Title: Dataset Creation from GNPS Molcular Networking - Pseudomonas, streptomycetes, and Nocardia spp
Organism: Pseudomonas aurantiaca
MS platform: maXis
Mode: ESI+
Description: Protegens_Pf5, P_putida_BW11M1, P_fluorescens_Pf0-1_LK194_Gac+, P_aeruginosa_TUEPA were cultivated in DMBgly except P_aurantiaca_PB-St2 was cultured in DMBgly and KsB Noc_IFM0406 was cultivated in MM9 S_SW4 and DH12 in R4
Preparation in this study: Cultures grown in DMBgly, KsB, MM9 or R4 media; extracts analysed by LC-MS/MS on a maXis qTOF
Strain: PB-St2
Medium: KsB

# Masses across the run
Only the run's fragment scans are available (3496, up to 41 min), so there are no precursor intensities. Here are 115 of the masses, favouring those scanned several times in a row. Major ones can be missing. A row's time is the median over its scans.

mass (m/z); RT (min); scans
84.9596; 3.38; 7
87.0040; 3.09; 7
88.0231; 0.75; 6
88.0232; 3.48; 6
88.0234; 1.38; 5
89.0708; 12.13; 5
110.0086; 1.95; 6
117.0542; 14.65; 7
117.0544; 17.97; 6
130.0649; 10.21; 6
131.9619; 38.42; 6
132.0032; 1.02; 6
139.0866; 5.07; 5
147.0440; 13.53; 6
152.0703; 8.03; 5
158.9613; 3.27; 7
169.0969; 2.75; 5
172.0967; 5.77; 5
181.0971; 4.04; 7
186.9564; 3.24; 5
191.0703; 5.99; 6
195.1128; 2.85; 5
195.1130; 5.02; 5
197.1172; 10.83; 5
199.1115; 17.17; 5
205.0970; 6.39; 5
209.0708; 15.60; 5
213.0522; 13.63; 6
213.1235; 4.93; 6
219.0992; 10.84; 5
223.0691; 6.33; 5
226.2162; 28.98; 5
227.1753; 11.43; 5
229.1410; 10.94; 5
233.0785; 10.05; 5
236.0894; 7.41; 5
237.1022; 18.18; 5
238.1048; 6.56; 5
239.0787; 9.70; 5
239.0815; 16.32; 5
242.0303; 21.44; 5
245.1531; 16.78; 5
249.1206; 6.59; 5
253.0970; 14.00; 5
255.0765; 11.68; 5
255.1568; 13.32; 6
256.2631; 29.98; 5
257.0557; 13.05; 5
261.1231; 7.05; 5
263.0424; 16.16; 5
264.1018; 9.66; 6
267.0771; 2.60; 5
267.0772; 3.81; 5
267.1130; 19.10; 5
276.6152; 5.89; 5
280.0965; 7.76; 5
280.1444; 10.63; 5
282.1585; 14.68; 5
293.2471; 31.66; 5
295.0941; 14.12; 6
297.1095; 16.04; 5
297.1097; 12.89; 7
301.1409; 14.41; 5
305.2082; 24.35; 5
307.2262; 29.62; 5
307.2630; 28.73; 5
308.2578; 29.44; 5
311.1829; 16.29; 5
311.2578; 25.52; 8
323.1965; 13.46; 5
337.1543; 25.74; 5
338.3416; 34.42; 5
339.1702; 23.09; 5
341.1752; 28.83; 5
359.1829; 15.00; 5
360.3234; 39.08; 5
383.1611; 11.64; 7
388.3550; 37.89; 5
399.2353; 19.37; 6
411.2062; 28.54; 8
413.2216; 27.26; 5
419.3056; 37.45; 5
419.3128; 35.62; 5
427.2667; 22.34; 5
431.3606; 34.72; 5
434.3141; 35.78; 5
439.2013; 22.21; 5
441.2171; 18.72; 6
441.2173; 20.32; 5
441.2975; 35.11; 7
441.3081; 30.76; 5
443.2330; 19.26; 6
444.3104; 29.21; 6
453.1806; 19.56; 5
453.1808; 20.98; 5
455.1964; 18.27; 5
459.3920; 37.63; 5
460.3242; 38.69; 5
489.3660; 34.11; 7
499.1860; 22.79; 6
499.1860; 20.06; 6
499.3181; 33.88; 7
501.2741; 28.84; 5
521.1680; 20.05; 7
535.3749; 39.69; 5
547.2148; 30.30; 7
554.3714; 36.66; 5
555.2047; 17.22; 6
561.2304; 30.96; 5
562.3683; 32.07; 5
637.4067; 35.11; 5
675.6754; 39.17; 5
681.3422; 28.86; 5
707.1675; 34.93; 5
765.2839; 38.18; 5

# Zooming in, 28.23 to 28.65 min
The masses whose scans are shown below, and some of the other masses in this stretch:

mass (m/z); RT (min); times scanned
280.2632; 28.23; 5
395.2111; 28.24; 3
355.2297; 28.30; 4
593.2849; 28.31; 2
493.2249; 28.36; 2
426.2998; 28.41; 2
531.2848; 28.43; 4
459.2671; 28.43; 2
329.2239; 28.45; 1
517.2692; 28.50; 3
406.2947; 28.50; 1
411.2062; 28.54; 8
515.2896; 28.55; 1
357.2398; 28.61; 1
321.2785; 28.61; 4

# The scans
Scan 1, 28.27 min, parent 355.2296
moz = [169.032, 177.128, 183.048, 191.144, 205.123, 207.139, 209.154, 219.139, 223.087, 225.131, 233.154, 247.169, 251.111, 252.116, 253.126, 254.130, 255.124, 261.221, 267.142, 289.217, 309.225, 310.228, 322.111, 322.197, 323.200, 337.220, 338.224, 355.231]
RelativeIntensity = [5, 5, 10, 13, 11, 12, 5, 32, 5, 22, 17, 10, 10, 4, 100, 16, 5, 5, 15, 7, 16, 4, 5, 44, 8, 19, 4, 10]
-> Best ion formula, uncertain: C20H35O3S+. Estimated probability 0.63.
Annotated peaks:
- m/z 169.032 C8H9O2S+
- m/z 177.128 C12H17O+
- m/z 183.048 C9H11O2S+
- m/z 191.144 C13H19O+
- m/z 205.123 C13H17O2+
- m/z 207.139 C13H19O2+
- m/z 209.154 C13H21O2+
- m/z 219.139 C14H19O2+
- m/z 225.131 C13H21OS+
- m/z 233.154 C15H21O2+
- m/z 247.169 C16H23O2+
- m/z 253.126 C14H21O2S+
- m/z 261.221 C18H29O+
- m/z 267.142 C15H23O2S+
- m/z 289.217 C19H29O2+
- m/z 309.225 C19H33OS+
- m/z 322.197 C19H30O2S+•
- m/z 337.220 C20H33O2S+
- m/z 355.231 C20H35O3S+ (precursor)

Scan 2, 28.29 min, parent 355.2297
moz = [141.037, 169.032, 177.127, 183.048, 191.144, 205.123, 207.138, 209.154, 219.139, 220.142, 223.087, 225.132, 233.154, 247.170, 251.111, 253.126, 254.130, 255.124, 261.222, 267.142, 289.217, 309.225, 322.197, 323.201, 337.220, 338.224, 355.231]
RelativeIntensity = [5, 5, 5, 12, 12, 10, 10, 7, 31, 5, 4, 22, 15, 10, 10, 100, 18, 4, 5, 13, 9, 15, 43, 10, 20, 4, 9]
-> Best ion formula, uncertain: C20H35O3S+. Estimated probability 0.63.
Annotated peaks:
- m/z 141.037 C7H9OS+
- m/z 169.032 C8H9O2S+
- m/z 177.127 C12H17O+
- m/z 183.048 C9H11O2S+
- m/z 191.144 C13H19O+
- m/z 205.123 C13H17O2+
- m/z 207.138 C13H19O2+
- m/z 209.154 C13H21O2+
- m/z 219.139 C14H19O2+
- m/z 225.132 C13H21OS+
- m/z 233.154 C15H21O2+
- m/z 247.170 C16H23O2+
- m/z 253.126 C14H21O2S+
- m/z 261.222 C18H29O+
- m/z 267.142 C15H23O2S+
- m/z 289.217 C19H29O2+
- m/z 309.225 C19H33OS+
- m/z 322.197 C19H30O2S+•
- m/z 337.220 C20H33O2S+
- m/z 355.231 C20H35O3S+ (precursor)

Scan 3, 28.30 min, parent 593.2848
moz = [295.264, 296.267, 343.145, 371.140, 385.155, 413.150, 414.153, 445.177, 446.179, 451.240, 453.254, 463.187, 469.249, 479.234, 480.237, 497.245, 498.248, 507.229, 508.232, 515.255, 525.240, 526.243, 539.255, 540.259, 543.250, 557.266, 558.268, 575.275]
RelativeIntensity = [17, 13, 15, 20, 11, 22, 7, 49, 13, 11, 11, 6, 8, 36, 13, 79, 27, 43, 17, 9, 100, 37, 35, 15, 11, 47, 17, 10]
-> Best ion formula, uncertain: C33H41N2O8+. Estimated probability 0.63.
Annotated peaks:
- m/z 343.145 C22H19N2O2+
- m/z 371.140 C23H19N2O3+
- m/z 385.155 C24H21N2O3+
- m/z 445.177 C26H25N2O5+
- m/z 451.240 C30H31N2O2+
- m/z 453.254 C30H33N2O2+
- m/z 463.187 C26H27N2O6+
- m/z 469.249 C30H33N2O3+
- m/z 479.234 C31H31N2O3+
- m/z 497.245 C31H33N2O4+
- m/z 507.229 C32H31N2O4+
- m/z 515.255 C31H35N2O5+
- m/z 525.240 C32H33N2O5+
- m/z 539.255 C33H35N2O5+
- m/z 543.250 C32H35N2O6+
- m/z 557.266 C33H37N2O6+
- m/z 575.275 C33H39N2O7+

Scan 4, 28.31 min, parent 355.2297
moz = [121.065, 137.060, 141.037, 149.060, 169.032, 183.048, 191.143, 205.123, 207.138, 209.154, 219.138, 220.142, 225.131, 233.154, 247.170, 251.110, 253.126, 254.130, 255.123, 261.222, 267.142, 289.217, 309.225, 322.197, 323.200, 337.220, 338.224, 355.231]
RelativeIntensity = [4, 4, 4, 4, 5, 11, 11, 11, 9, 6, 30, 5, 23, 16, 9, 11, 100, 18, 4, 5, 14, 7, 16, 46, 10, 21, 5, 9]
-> Best ion formula, uncertain: C20H35O3S+. Estimated probability 0.63.
Annotated peaks:
- m/z 121.065 C8H9O+
- m/z 137.060 C8H9O2+
- m/z 141.037 C7H9OS+
- m/z 149.060 C9H9O2+
- m/z 169.032 C8H9O2S+
- m/z 183.048 C9H11O2S+
- m/z 191.143 C13H19O+
- m/z 205.123 C13H17O2+
- m/z 207.138 C13H19O2+
- m/z 209.154 C13H21O2+
- m/z 219.138 C14H19O2+
- m/z 225.131 C13H21OS+
- m/z 233.154 C15H21O2+
- m/z 247.170 C16H23O2+
- m/z 253.126 C14H21O2S+
- m/z 261.222 C18H29O+
- m/z 267.142 C15H23O2S+
- m/z 289.217 C19H29O2+
- m/z 309.225 C19H33OS+
- m/z 322.197 C19H30O2S+•
- m/z 337.220 C20H33O2S+
- m/z 355.231 C20H35O3S+ (precursor)

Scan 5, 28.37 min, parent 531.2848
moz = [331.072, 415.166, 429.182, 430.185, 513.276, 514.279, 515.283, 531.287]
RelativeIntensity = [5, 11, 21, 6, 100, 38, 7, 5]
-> Ion C32H39N2O5+, likely [M+H]+ of C32H38N2O5; structure open. Estimated probability 0.70.
Annotated peaks:
- m/z 331.072 C19H11N2O4+
- m/z 415.166 C25H23N2O4+
- m/z 429.182 C26H25N2O4+
- m/z 513.276 C32H37N2O4+
- m/z 531.287 C32H39N2O5+ (precursor)

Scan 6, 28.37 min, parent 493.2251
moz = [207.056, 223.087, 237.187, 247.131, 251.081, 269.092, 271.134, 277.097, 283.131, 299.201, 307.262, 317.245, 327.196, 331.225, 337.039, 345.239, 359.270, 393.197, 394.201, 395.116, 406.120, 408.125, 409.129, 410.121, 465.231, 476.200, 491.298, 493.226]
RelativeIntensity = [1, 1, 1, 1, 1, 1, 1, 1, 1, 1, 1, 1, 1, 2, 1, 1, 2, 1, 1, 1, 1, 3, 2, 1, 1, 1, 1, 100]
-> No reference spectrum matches. No confident formula. Precursor loses NH3 to 476.200, CO to 465.231.

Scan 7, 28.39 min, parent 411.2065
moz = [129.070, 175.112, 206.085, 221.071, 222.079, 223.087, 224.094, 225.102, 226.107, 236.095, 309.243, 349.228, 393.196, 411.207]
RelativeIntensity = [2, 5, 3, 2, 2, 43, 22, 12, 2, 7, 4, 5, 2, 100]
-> Best ion formula, uncertain: C27H27N2O2+. Estimated probability 0.58.
Annotated peaks:
- m/z 129.070 C10H9+
- m/z 175.112 C12H15O+
- m/z 221.071 C14H9N2O+
- m/z 223.087 C14H11N2O+
- m/z 224.094 C14H12N2O+•
- m/z 225.102 C14H13N2O+
- m/z 236.095 C15H12N2O+•
- m/z 393.196 C27H25N2O+
- m/z 411.207 C27H27N2O2+ (precursor)

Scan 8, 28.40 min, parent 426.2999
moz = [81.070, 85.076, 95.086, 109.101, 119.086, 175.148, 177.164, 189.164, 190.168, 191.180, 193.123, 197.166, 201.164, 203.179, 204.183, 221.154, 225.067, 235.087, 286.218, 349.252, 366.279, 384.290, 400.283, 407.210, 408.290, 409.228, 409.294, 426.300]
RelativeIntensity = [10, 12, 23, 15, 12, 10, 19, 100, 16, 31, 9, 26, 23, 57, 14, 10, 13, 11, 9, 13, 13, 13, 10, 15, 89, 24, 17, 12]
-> The ion is C27H40NO3+. Estimated probability 0.92.
Annotated peaks:
- m/z 81.070 C6H9+
- m/z 95.086 C7H11+
- m/z 109.101 C8H13+
- m/z 119.086 C9H11+
- m/z 175.148 C13H19+
- m/z 177.164 C13H21+
- m/z 189.164 C14H21+
- m/z 191.180 C14H23+
- m/z 193.123 C12H17O2+
- m/z 201.164 C15H21+
- m/z 203.179 C15H23+
- m/z 221.154 C14H21O2+
- m/z 286.218 C19H28NO+
- m/z 349.252 C25H33O+
- m/z 366.279 C25H36NO+
- m/z 384.290 C25H38NO2+
- m/z 408.290 C27H38NO2+
- m/z 426.300 C27H40NO3+ (precursor)

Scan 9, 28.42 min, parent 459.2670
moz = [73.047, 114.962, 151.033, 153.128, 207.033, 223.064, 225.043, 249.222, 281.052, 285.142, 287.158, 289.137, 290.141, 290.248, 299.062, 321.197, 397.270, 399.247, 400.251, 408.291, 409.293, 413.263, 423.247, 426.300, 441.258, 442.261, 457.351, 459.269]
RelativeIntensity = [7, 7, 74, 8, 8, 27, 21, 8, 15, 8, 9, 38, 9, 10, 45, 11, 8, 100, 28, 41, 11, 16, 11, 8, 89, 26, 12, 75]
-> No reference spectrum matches. No confident formula. Precursor loses H2O to 441.258, 2 H2O to 423.247, CH2O2 to 413.263, C2H4O2 to 399.247. Low-mass fragments fit 153.128 C10H17O+.

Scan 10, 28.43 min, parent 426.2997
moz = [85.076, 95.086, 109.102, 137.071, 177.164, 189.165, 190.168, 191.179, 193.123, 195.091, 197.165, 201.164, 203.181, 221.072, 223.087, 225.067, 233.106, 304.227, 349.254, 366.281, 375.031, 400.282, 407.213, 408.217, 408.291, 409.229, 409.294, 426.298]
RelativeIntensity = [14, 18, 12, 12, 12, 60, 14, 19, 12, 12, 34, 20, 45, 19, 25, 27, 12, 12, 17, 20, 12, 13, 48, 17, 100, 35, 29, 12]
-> The ion is C27H40NO3+. Estimated probability 0.92.
Annotated peaks:
- m/z 95.086 C7H11+
- m/z 109.102 C8H13+
- m/z 177.164 C13H21+
- m/z 189.165 C14H21+
- m/z 191.179 C14H23+
- m/z 193.123 C12H17O2+
- m/z 201.164 C15H21+
- m/z 203.181 C15H23+
- m/z 233.106 C13H15NO3+•
- m/z 304.227 C19H30NO2+
- m/z 349.254 C25H33O+
- m/z 366.281 C25H36NO+
- m/z 408.291 C27H38NO2+
- m/z 426.298 C27H40NO3+ (precursor)

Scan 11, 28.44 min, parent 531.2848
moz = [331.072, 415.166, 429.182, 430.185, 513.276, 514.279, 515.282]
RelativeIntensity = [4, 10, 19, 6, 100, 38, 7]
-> Ion C32H39N2O5+, likely [M+H]+ of C32H38N2O5; structure open. Estimated probability 0.70.
Annotated peaks:
- m/z 331.072 C19H11N2O4+
- m/z 415.166 C25H23N2O4+
- m/z 429.182 C26H25N2O4+
- m/z 513.276 C32H37N2O4+

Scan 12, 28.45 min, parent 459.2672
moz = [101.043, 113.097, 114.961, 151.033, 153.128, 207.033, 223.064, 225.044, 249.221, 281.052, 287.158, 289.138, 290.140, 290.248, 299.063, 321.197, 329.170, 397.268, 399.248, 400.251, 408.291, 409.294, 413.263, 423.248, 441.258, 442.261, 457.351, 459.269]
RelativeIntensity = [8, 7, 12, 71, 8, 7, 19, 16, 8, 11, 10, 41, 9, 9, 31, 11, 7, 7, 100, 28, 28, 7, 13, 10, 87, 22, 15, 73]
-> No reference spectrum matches. No confident formula. Precursor loses H2O to 441.258, 2 H2O to 423.248, CH2O2 to 413.263, C2H4O2 to 399.248. Low-mass fragments fit 153.128 C10H17O+, 113.097 C7H13O+.

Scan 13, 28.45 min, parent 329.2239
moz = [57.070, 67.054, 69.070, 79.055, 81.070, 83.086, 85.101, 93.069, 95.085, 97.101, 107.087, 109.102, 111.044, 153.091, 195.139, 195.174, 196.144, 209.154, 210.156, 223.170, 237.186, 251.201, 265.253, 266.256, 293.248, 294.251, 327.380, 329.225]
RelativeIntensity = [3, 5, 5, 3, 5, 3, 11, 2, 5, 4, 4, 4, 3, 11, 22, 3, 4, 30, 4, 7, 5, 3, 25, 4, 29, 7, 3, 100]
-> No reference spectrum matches. No confident formula. Precursor loses HCl to 293.248. Low-mass fragments fit 97.101 C7H13+, 95.085 C7H11+, 85.101 C6H13+, 83.086 C6H11+, 81.070 C6H9+, 79.055 C6H7+, 69.070 C5H9+, 67.054 C5H7+, 57.070 C4H9+.

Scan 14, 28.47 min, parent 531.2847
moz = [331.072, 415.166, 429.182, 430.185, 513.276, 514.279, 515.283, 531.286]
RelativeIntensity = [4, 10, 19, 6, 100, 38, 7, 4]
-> Ion C32H39N2O5+, likely [M+H]+ of C32H38N2O5; structure open. Estimated probability 0.70.
Annotated peaks:
- m/z 331.072 C19H11N2O4+
- m/z 415.166 C25H23N2O4+
- m/z 429.182 C26H25N2O4+
- m/z 513.276 C32H37N2O4+
- m/z 531.286 C32H39N2O5+ (precursor)

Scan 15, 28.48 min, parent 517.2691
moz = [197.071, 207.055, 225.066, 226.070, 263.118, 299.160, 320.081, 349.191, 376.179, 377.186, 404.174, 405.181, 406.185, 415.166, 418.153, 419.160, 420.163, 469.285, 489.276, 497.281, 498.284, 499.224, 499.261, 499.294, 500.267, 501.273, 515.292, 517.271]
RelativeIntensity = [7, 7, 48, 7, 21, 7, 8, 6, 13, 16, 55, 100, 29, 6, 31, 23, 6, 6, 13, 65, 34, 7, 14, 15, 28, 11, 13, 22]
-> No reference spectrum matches. No confident formula. Precursor loses H2O to 499.261, CO to 489.276.

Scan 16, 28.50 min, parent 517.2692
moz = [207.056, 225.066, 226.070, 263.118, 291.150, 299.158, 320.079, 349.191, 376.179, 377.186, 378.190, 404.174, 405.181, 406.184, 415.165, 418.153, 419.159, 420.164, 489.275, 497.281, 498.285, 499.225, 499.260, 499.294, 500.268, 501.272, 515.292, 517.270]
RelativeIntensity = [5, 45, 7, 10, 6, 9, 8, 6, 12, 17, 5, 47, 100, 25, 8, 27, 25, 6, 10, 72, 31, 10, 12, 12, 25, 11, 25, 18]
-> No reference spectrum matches. No confident formula. Precursor loses H2O to 499.260, CO to 489.275.

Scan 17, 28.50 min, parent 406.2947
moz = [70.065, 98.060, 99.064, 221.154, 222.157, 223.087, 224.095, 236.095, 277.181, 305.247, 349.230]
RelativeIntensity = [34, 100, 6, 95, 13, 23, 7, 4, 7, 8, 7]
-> The ion is C24H40NO4+. Estimated probability 0.92.
Possible structures for C24H39NO4 [M+H]+ (probability):
- 13% CCCCCCCOc1ccc(OC)c(C2(C)CCN(CCCC(=O)O)CC2)c1
- 87% not listed
Annotated peaks:
- m/z 70.065 C4H8N+
- m/z 98.060 C5H8NO+
- m/z 221.154 C14H21O2+
- m/z 277.181 C17H25O3+

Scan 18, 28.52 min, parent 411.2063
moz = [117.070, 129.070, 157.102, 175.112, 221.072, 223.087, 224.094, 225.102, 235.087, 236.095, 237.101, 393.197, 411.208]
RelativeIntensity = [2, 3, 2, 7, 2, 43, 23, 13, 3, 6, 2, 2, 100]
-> Best ion formula, uncertain: C27H27N2O2+. Estimated probability 0.58.
Annotated peaks:
- m/z 117.070 C9H9+
- m/z 129.070 C10H9+
- m/z 157.102 C12H13+
- m/z 175.112 C12H15O+
- m/z 221.072 C14H9N2O+
- m/z 223.087 C14H11N2O+
- m/z 224.094 C14H12N2O+•
- m/z 225.102 C14H13N2O+
- m/z 235.087 C15H11N2O+
- m/z 236.095 C15H12N2O+•
- m/z 393.197 C27H25N2O+
- m/z 411.208 C27H27N2O2+ (precursor)

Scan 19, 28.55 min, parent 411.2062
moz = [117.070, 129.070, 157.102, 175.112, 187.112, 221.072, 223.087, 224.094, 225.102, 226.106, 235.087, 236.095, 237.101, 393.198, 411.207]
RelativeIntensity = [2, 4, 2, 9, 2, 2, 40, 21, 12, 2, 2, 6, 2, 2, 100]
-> Best ion formula, uncertain: C27H27N2O2+. Estimated probability 0.58.
Annotated peaks:
- m/z 117.070 C9H9+
- m/z 129.070 C10H9+
- m/z 157.102 C12H13+
- m/z 175.112 C12H15O+
- m/z 187.112 C13H15O+
- m/z 221.072 C14H9N2O+
- m/z 223.087 C14H11N2O+
- m/z 224.094 C14H12N2O+•
- m/z 225.102 C14H13N2O+
- m/z 235.087 C15H11N2O+
- m/z 236.095 C15H12N2O+•
- m/z 393.198 C27H25N2O+
- m/z 411.207 C27H27N2O2+ (precursor)

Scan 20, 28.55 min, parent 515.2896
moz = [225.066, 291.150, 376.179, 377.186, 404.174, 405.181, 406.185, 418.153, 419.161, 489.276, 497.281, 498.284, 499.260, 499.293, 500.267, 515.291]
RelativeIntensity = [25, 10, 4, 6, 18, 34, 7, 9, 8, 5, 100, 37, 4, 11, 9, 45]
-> Best ion formula, uncertain: C32H39N2O4+. Estimated probability 0.61.
Annotated peaks:
- m/z 225.066 C13H9N2O2+
- m/z 291.150 C19H19N2O+
- m/z 377.186 C23H25N2O3+
- m/z 404.174 C24H24N2O4+•
- m/z 405.181 C24H25N2O4+
- m/z 489.276 C30H37N2O4+
- m/z 497.281 C32H37N2O3+
- m/z 499.260 C31H35N2O4+
- m/z 515.291 C32H39N2O4+ (precursor)

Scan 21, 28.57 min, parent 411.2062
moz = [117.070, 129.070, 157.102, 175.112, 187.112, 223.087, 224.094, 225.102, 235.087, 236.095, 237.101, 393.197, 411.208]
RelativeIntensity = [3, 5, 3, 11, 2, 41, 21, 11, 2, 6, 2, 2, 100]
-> Best ion formula, uncertain: C27H27N2O2+. Estimated probability 0.58.
Annotated peaks:
- m/z 117.070 C9H9+
- m/z 129.070 C10H9+
- m/z 157.102 C12H13+
- m/z 175.112 C12H15O+
- m/z 187.112 C13H15O+
- m/z 223.087 C14H11N2O+
- m/z 224.094 C14H12N2O+•
- m/z 225.102 C14H13N2O+
- m/z 235.087 C15H11N2O+
- m/z 236.095 C15H12N2O+•
- m/z 393.197 C27H25N2O+
- m/z 411.208 C27H27N2O2+ (precursor)

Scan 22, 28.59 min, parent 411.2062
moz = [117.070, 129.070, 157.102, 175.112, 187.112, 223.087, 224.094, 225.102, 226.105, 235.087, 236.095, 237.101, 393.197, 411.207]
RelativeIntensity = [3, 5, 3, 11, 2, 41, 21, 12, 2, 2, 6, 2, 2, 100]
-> Best ion formula, uncertain: C27H27N2O2+. Estimated probability 0.58.
Annotated peaks:
- m/z 117.070 C9H9+
- m/z 129.070 C10H9+
- m/z 157.102 C12H13+
- m/z 175.112 C12H15O+
- m/z 187.112 C13H15O+
- m/z 223.087 C14H11N2O+
- m/z 224.094 C14H12N2O+•
- m/z 225.102 C14H13N2O+
- m/z 235.087 C15H11N2O+
- m/z 236.095 C15H12N2O+•
- m/z 393.197 C27H25N2O+
- m/z 411.207 C27H27N2O2+ (precursor)

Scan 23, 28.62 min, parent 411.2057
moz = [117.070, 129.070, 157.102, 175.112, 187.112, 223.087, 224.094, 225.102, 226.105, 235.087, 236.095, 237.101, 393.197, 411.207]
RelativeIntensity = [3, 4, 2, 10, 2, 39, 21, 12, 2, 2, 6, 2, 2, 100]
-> Best ion formula, uncertain: C27H27N2O2+. Estimated probability 0.58.
Annotated peaks:
- m/z 117.070 C9H9+
- m/z 129.070 C10H9+
- m/z 157.102 C12H13+
- m/z 175.112 C12H15O+
- m/z 187.112 C13H15O+
- m/z 223.087 C14H11N2O+
- m/z 225.102 C14H13N2O+
- m/z 235.087 C15H11N2O+
- m/z 236.095 C15H12N2O+•
- m/z 393.197 C27H25N2O+
- m/z 411.207 C27H27N2O2+ (precursor)

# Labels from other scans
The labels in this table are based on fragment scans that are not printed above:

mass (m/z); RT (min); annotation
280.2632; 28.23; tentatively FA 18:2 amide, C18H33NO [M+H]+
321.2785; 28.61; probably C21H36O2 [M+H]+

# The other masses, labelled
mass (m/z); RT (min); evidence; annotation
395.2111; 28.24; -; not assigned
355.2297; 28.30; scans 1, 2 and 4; tentatively C20H35O3S+
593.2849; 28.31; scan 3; tentatively C33H41N2O8+
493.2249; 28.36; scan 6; not assigned
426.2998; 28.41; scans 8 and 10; C27H40NO3+
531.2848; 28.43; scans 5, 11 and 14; probably C32H38N2O5 [M+H]+
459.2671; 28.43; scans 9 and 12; not assigned
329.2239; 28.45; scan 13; not assigned
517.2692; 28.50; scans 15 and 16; not assigned
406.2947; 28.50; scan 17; C24H40NO4+
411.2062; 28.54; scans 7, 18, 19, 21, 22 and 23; tentatively C27H27N2O2+
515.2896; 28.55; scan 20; tentatively C32H39N2O4+
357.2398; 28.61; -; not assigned